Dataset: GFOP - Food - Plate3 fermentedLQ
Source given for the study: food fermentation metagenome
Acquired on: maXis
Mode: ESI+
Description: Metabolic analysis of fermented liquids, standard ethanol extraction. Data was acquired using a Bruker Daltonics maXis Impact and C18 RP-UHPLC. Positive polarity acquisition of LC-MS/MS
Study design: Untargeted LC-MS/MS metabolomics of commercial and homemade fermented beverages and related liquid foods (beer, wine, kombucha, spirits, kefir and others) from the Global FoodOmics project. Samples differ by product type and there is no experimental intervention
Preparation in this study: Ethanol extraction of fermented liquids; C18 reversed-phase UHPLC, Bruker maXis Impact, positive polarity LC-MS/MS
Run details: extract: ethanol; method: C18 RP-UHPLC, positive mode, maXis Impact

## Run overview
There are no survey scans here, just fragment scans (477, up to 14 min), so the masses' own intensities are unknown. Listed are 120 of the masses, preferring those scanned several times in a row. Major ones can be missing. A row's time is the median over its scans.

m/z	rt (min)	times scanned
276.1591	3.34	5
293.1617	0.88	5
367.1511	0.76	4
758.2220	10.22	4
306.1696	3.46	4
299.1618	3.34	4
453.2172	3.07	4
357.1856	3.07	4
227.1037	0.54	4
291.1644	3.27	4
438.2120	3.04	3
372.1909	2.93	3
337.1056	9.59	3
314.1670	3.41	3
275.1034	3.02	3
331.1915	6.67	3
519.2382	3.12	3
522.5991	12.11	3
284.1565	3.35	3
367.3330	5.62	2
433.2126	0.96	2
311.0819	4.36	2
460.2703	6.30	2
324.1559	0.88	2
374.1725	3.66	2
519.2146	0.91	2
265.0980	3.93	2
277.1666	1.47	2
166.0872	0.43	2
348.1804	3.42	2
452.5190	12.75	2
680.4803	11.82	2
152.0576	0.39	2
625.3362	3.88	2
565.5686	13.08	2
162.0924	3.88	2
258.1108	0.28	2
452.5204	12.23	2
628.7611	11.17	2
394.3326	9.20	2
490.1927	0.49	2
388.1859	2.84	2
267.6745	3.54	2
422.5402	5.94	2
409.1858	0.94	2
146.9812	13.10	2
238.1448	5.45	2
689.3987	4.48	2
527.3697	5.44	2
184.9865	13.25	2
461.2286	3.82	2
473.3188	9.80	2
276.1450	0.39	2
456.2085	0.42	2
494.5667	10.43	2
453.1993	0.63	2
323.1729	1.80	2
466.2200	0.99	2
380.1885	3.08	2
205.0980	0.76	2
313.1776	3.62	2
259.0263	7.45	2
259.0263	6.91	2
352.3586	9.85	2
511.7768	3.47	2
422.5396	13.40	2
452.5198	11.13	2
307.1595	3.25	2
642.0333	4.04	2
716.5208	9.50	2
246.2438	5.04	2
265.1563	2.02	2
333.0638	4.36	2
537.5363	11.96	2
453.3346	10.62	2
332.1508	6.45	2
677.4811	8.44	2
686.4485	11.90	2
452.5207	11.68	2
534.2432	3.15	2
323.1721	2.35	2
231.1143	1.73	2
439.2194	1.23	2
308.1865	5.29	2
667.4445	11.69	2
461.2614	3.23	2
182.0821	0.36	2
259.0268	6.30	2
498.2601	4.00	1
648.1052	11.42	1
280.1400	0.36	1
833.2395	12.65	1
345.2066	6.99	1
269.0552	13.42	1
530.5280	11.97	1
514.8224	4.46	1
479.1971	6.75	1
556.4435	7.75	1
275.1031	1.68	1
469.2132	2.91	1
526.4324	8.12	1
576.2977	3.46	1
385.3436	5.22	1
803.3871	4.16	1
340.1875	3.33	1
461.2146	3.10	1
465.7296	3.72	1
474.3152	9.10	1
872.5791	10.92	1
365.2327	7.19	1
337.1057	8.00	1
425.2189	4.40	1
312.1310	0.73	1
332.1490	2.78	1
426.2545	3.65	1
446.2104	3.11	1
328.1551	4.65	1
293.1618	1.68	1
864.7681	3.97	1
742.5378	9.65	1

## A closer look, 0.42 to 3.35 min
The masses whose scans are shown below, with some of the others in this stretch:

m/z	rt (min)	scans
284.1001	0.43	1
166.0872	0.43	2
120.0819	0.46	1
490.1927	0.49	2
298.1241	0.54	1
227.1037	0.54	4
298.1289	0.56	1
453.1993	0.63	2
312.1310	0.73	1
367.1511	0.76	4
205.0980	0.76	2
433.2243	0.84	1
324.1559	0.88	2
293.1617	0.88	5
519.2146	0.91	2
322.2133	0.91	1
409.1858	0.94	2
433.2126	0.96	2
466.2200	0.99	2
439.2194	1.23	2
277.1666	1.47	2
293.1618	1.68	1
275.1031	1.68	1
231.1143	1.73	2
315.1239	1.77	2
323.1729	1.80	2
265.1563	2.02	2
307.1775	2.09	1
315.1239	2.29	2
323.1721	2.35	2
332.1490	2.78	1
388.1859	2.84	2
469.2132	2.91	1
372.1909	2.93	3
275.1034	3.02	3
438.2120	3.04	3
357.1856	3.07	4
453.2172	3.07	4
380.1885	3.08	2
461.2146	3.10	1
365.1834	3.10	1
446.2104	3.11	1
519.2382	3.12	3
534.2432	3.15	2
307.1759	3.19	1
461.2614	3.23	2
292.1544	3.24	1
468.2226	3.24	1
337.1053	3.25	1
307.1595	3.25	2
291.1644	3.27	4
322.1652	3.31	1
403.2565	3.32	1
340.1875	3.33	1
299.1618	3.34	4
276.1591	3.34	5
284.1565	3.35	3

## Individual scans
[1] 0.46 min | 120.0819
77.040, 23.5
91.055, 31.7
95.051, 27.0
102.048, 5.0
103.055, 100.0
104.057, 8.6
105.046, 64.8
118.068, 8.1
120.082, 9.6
Tentative composition C8H10N+. Possibly formed in the source.
Fragment ions:
91.055 = C7H7+ loss of CH3N
103.055 = C8H7+ loss of NH3
120.082 = C8H10N+ precursor

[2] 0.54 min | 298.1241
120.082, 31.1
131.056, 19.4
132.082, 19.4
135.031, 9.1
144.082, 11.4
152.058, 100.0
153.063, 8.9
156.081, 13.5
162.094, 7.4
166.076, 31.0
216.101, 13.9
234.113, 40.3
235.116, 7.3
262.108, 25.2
Small ions: 144.082 C10H10N+, 132.082 C9H10N+, 120.082 C8H10N+. Possible markers: 120.082 (phenylalanine immonium).

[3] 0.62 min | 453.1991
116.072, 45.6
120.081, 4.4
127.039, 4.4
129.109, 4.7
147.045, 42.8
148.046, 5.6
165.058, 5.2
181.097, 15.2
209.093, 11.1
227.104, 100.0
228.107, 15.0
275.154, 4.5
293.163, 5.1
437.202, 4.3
Tentative composition C20H29N4O8+.
Fragment ions:
116.072 = C5H10NO2+
120.081 = C8H10N+
147.045 = C9H7O2+
209.093 = C10H13N2O3+
227.104 = C10H15N2O4+
293.163 = C14H21N4O3+

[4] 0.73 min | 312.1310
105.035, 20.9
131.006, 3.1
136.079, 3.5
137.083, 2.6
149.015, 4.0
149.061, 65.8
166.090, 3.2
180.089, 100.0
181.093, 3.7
[M+H]+ of C12H17N5O5; best candidate, uncertain: N2,N2-Dimethylguanosine, CN(C)c1nc2c(ncn2C2OC(CO)C(O)C2O)c(=O)[nH]1. Class: Purine nucleosides.
Structure candidates for C12H17N5O5 [M+H]+, most likely first:
0.68 N2,N2-Dimethylguanosine, CN(C)c1nc2c(ncn2C2OC(CO)C(O)C2O)c(=O)[nH]1
0.32 something else
Fragment ions:
105.035 = C7H5O+
149.061 = C9H9O2+
180.089 = C7H10N5O+

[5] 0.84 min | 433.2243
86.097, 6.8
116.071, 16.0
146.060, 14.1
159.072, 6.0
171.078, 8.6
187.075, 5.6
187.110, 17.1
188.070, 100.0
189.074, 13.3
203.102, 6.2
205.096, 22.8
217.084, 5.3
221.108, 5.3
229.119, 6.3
Small ions: 116.071 C5H10NO2+, 86.097 C5H12N+.

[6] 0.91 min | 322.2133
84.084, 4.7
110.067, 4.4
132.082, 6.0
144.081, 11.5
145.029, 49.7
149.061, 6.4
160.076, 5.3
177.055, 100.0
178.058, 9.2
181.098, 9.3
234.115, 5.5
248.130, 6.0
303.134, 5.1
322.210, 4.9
[M+H]+ of C17H27N3O3; best candidate, uncertain: COc1cc(C=CC(=O)NCCCCNCCCN)ccc1O.
Structure candidates for C17H27N3O3 [M+H]+, most likely first:
0.55 COc1cc(C=CC(=O)NCCCCNCCCN)ccc1O
0.05 COc1cc(C=CC(=O)NCCCNCCCCN)ccc1O (in silico)
0.40 something else
Fragment ions:
132.082 = C9H10N+
144.081 = C10H10N+
145.029 = C9H5O2+
149.061 = C9H9O2+
160.076 = C10H10NO+
177.055 = C10H9O3+
181.098 = C9H13N2O2+
234.115 = C13H16NO3+ loss of C4H12N2
248.130 = C14H18NO3+ loss of C3H10N2

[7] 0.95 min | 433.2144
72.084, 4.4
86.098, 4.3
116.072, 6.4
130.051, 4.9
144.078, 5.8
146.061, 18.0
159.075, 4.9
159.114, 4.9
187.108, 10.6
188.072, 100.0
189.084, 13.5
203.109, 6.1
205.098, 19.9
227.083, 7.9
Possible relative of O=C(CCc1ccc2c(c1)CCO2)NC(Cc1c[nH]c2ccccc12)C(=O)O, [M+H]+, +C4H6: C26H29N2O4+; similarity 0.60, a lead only. Small ions: 116.072 C5H10NO2+.

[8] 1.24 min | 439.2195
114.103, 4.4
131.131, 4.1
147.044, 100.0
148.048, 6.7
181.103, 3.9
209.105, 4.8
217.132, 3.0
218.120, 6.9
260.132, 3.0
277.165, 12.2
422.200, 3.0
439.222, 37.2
Ion C20H31N4O7+, likely [M+H]+ of C20H30N4O7; structure open. A better scan would help confirm this.
Structure candidates for C20H30N4O7 [M+H]+, most likely first:
0.16 N=C(N)NCCCCNC(=O)C=Cc1ccc(OC2OC(CO)C(O)C(O)C2O)cc1 (in silico)
0.84 something else
Fragment ions:
114.103 = C5H12N3+
131.131 = C5H15N4+
147.044 = C9H7O2+
209.105 = C9H13N4O2+
218.120 = C13H16NO2+
439.222 = C20H31N4O7+ precursor

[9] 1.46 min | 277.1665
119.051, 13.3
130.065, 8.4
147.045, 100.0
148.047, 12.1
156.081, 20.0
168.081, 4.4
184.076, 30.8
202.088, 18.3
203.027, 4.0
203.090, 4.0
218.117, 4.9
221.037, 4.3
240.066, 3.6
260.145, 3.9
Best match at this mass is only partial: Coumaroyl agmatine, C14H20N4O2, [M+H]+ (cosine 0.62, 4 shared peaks). Ranked ion formulas (unconfirmed): C14H21N4O2+, score 0.44. Small ions: 156.081 C11H10N+, 130.065 C9H8N+.

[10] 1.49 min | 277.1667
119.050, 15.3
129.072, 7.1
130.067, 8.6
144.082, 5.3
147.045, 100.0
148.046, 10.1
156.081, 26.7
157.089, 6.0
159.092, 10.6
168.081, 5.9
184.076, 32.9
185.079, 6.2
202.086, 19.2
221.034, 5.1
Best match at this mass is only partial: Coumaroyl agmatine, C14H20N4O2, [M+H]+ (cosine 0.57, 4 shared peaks). Ranked ion formulas (unconfirmed): C14H21N4O2+, score 0.20. Small ions: 159.092 C10H11N2+, 156.081 C11H10N+, 144.082 C10H10N+, 130.067 C9H8N+.

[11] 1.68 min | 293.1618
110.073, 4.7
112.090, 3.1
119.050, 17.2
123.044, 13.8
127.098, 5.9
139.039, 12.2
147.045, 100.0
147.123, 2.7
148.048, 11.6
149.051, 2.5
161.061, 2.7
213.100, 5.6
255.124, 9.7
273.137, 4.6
Ion C14H21N4O3+, likely [M+H]+ of C14H20N4O3; structure open. Class: Cinnamic acids and derivatives. A better scan would help confirm this.
Structure candidates for C14H20N4O3 [M+H]+, most likely first:
0.22 N=C(N)NCC(O)CCNC(=O)C=Cc1ccc(O)cc1
0.03 NC(N)=NCCC(O)CNC(=O)C=Cc1ccc(O)cc1
0.75 something else
Fragment ions:
110.073 = C5H8N3+
119.050 = C8H7O+
123.044 = C7H7O2+
127.098 = C5H11N4+
139.039 = C7H7O3+
147.045 = C9H7O2+
213.100 = C8H13N4O3+ loss of C6H8

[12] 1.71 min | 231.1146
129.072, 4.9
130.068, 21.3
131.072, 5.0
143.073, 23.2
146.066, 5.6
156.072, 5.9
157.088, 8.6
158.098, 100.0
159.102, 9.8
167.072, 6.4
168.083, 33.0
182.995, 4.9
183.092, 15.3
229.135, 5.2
Likely Tetrahydroharman-3-carboxylic acid, CC1NC(C(=O)O)Cc2c1[nH]c1ccccc21 or a close isomer (C13H14N2O2, [M+H]+).
Structure candidates for C13H14N2O2 [M+H]+, most likely first:
0.41 Tetrahydroharman-3-carboxylic acid, CC1NC(C(=O)O)Cc2c1[nH]c1ccccc21
0.59 something else
Fragment ions:
143.073 = C10H9N+•
158.098 = C11H12N+ loss of C2H3NO2
183.092 = C12H11N2+ loss of CH4O2

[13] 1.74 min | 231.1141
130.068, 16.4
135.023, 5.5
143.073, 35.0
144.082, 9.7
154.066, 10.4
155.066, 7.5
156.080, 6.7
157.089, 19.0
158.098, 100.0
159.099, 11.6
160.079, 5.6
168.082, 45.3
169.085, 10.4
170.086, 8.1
[M+H]+ of C13H14N2O2, probably Tetrahydroharman-3-carboxylic acid, CC1NC(C(=O)O)Cc2c1[nH]c1ccccc21.
Structure candidates for C13H14N2O2 [M+H]+, most likely first:
0.72 Tetrahydroharman-3-carboxylic acid, CC1NC(C(=O)O)Cc2c1[nH]c1ccccc21
0.04 CC1c2c([nH]c3ccccc23)CNC1C(=O)O
0.24 something else
Fragment ions:
144.082 = C10H10N+ loss of C3H5NO2
154.066 = C11H8N+ loss of C2H7NO2
157.089 = C11H11N+•
158.098 = C11H12N+ loss of C2H3NO2
168.082 = C12H10N+ loss of CH5NO2

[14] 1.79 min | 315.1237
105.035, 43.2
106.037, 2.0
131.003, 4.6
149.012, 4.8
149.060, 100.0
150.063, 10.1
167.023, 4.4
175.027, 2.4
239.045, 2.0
[M+H]+ of C18H18O5; best candidate, uncertain: Diethylene glycol dibenzoate, O=C(OCCOCCOC(=O)c1ccccc1)c1ccccc1.
Structure candidates for C18H18O5 [M+H]+, most likely first:
0.69 Diethylene glycol dibenzoate, O=C(OCCOCCOC(=O)c1ccccc1)c1ccccc1
0.31 something else
Fragment ions:
105.035 = C7H5O+
149.060 = C9H9O2+

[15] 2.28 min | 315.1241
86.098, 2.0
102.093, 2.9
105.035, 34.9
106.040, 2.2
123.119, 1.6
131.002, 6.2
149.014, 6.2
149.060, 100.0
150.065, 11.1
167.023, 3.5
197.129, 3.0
[M+H]+ of C18H18O5; best candidate, uncertain: Diethylene glycol dibenzoate, O=C(OCCOCCOC(=O)c1ccccc1)c1ccccc1.
Structure candidates for C18H18O5 [M+H]+, most likely first:
0.69 Diethylene glycol dibenzoate, O=C(OCCOCCOC(=O)c1ccccc1)c1ccccc1
0.31 something else
Fragment ions:
105.035 = C7H5O+
149.060 = C9H9O2+

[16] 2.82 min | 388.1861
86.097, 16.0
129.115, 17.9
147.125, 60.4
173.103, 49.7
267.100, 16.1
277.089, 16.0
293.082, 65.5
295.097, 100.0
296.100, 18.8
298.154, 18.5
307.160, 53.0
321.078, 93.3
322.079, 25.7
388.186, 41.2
Small ions: 147.125 C5H15N4O+, 86.097 C5H12N+. Possible markers: 86.097 (leucine or isoleucine immonium).

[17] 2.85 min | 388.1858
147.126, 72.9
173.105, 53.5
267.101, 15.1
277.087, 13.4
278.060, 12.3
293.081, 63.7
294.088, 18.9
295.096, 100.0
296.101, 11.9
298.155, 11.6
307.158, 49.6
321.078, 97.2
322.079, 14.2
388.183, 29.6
Small ions: 147.126 C5H15N4O+.

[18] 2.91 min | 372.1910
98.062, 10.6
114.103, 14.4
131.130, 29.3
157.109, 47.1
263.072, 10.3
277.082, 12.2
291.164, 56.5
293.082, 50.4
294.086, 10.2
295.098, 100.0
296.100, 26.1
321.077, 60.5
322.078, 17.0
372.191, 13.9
Small ions: 131.130 C5H15N4+, 114.103 C5H12N3+, 98.062 C5H8NO+.

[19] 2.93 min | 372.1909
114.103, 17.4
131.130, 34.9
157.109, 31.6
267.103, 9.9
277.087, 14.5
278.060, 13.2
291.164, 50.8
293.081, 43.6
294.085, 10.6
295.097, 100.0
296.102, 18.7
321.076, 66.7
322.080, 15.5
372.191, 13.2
Small ions: 131.130 C5H15N4+.

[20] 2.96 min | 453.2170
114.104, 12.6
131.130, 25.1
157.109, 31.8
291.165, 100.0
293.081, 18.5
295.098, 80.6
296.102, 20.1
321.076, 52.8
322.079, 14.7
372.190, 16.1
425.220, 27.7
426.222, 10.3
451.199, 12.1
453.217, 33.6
Precursor loses C6H10O5 to 291.165. Small ions: 157.109 C6H13N4O+, 131.130 C5H15N4+.

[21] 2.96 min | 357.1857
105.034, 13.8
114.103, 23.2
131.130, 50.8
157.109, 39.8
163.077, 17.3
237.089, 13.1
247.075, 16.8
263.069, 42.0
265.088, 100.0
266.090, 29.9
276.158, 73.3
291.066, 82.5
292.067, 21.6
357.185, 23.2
Small ions: 157.109 C6H13N4O+, 131.130 C5H15N4+, 114.103 C5H12N3+.

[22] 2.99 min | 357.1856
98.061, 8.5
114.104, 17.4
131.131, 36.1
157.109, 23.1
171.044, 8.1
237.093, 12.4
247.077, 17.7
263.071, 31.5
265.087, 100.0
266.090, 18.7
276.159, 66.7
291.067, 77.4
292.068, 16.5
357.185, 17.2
Small ions: 157.109 C6H13N4O+, 131.131 C5H15N4+, 98.061 C5H8NO+.

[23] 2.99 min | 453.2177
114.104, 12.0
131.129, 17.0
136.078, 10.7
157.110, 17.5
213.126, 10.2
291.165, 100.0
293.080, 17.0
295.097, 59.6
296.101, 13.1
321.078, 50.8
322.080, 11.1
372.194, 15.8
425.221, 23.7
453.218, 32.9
Precursor loses C6H10O5 to 291.165.

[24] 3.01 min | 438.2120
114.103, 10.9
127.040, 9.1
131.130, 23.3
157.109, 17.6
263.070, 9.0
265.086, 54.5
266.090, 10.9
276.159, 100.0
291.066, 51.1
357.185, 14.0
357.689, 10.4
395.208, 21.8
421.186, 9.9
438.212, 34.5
Precursor loses HNCO to 395.208, C6H10O5 to 276.159. Small ions: 131.130 C5H15N4+.

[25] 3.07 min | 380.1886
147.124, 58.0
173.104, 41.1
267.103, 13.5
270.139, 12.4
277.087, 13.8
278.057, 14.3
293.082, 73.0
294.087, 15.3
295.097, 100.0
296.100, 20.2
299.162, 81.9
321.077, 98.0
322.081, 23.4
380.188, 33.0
Small ions: 173.104 C6H13N4O2+, 147.124 C5H15N4O+.

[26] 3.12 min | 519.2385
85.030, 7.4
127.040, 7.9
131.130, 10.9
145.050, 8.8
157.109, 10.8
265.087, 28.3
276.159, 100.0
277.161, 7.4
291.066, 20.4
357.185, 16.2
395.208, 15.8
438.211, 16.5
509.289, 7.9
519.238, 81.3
Precursor loses C6H10O5 to 357.185. Small ions: 157.109 C6H13N4O+, 131.130 C5H15N4+, 127.040 C6H7O3+.

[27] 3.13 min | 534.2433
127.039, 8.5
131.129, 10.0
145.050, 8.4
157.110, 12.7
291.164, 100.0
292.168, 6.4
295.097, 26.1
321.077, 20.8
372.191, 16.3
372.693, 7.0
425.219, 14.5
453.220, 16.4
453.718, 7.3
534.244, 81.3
Precursor loses C6H10O5 to 372.191. Small ions: 131.129 C5H15N4+.

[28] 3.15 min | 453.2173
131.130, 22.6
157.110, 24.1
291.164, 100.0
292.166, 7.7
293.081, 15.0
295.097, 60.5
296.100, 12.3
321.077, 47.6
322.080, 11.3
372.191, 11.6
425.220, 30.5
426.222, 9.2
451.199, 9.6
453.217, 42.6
Precursor loses C6H10O5 to 291.164. Small ions: 131.130 C5H15N4+.

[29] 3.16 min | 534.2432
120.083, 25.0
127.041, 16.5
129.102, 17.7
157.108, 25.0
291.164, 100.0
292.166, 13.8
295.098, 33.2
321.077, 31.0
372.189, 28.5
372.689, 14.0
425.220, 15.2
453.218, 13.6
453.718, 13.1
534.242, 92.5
Precursor loses C6H10O5 to 372.189. Small ions: 127.041 C6H7O3+.

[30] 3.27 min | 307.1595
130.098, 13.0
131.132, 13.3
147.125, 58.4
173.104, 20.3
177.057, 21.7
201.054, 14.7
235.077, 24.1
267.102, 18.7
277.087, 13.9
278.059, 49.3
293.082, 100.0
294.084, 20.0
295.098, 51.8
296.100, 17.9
Likely metal adduct ion.

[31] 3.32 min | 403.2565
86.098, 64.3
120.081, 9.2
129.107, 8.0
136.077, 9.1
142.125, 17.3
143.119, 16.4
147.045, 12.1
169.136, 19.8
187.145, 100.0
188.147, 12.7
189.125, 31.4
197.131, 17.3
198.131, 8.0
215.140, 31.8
Ion C18H35N4O6+, likely [M+H]+ of C18H34N4O6; structure open. Class: Polypeptides.
Fragment ions:
86.098 = C5H12N+
120.081 = C8H10N+
136.077 = C8H10NO+
143.119 = C7H15N2O+
147.045 = C9H7O2+
187.145 = C9H19N2O2+
189.125 = C8H17N2O3+
197.131 = C10H17N2O2+
215.140 = C10H19N2O3+

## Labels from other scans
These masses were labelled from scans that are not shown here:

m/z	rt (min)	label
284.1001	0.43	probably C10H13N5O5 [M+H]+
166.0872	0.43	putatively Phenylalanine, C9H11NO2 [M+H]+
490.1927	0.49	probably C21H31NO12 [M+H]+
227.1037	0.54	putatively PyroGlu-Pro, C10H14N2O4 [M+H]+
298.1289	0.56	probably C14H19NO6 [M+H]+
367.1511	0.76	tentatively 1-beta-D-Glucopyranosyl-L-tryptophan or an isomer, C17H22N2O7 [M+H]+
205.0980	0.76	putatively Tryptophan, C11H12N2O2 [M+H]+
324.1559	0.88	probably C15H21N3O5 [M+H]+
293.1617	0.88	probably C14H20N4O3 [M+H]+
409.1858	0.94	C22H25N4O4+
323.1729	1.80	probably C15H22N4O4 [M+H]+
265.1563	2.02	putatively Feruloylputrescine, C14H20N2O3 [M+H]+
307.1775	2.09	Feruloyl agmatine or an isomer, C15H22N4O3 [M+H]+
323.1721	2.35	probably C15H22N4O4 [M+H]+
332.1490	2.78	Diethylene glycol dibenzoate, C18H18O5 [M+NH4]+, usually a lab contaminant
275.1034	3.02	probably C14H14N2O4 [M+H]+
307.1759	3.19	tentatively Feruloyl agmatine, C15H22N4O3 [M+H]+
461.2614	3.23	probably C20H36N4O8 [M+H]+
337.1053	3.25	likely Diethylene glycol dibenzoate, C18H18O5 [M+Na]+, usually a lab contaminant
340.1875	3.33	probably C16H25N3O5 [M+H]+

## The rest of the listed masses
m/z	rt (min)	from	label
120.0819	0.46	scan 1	tentatively C8H10N+
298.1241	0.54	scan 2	unknown
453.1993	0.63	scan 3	tentatively C20H29N4O8+
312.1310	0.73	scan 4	tentatively N2,N2-Dimethylguanosine, C12H17N5O5 [M+H]+
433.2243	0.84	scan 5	unknown
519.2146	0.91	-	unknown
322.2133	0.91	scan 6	tentatively COc1cc(C=CC(=O)NCCCCNCCCN)ccc1O, C17H27N3O3 [M+H]+
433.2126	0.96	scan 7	unknown
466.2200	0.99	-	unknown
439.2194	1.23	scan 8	probably C20H30N4O7 [M+H]+
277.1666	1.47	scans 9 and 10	unknown
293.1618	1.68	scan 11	probably C14H20N4O3 [M+H]+
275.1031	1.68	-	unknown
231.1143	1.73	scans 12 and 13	likely Tetrahydroharman-3-carboxylic acid or an isomer, C13H14N2O2 [M+H]+
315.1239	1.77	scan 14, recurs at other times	tentatively Diethylene glycol dibenzoate, C18H18O5 [M+H]+, usually a lab contaminant (perhaps background, or a peak's tail)
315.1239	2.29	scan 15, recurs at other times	tentatively Diethylene glycol dibenzoate, C18H18O5 [M+H]+, usually a lab contaminant (perhaps background, or a peak's tail)
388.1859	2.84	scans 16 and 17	unknown
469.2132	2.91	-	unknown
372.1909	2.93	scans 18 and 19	unknown
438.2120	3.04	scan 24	unknown
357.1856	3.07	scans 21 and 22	unknown
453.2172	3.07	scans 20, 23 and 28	unknown
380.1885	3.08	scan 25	unknown
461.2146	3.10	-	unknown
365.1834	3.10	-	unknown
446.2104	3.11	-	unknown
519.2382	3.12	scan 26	unknown
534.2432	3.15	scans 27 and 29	unknown
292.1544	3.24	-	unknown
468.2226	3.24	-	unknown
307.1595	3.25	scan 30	probably a metal adduct ion
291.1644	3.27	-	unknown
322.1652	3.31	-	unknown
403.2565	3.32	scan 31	probably C18H34N4O6 [M+H]+
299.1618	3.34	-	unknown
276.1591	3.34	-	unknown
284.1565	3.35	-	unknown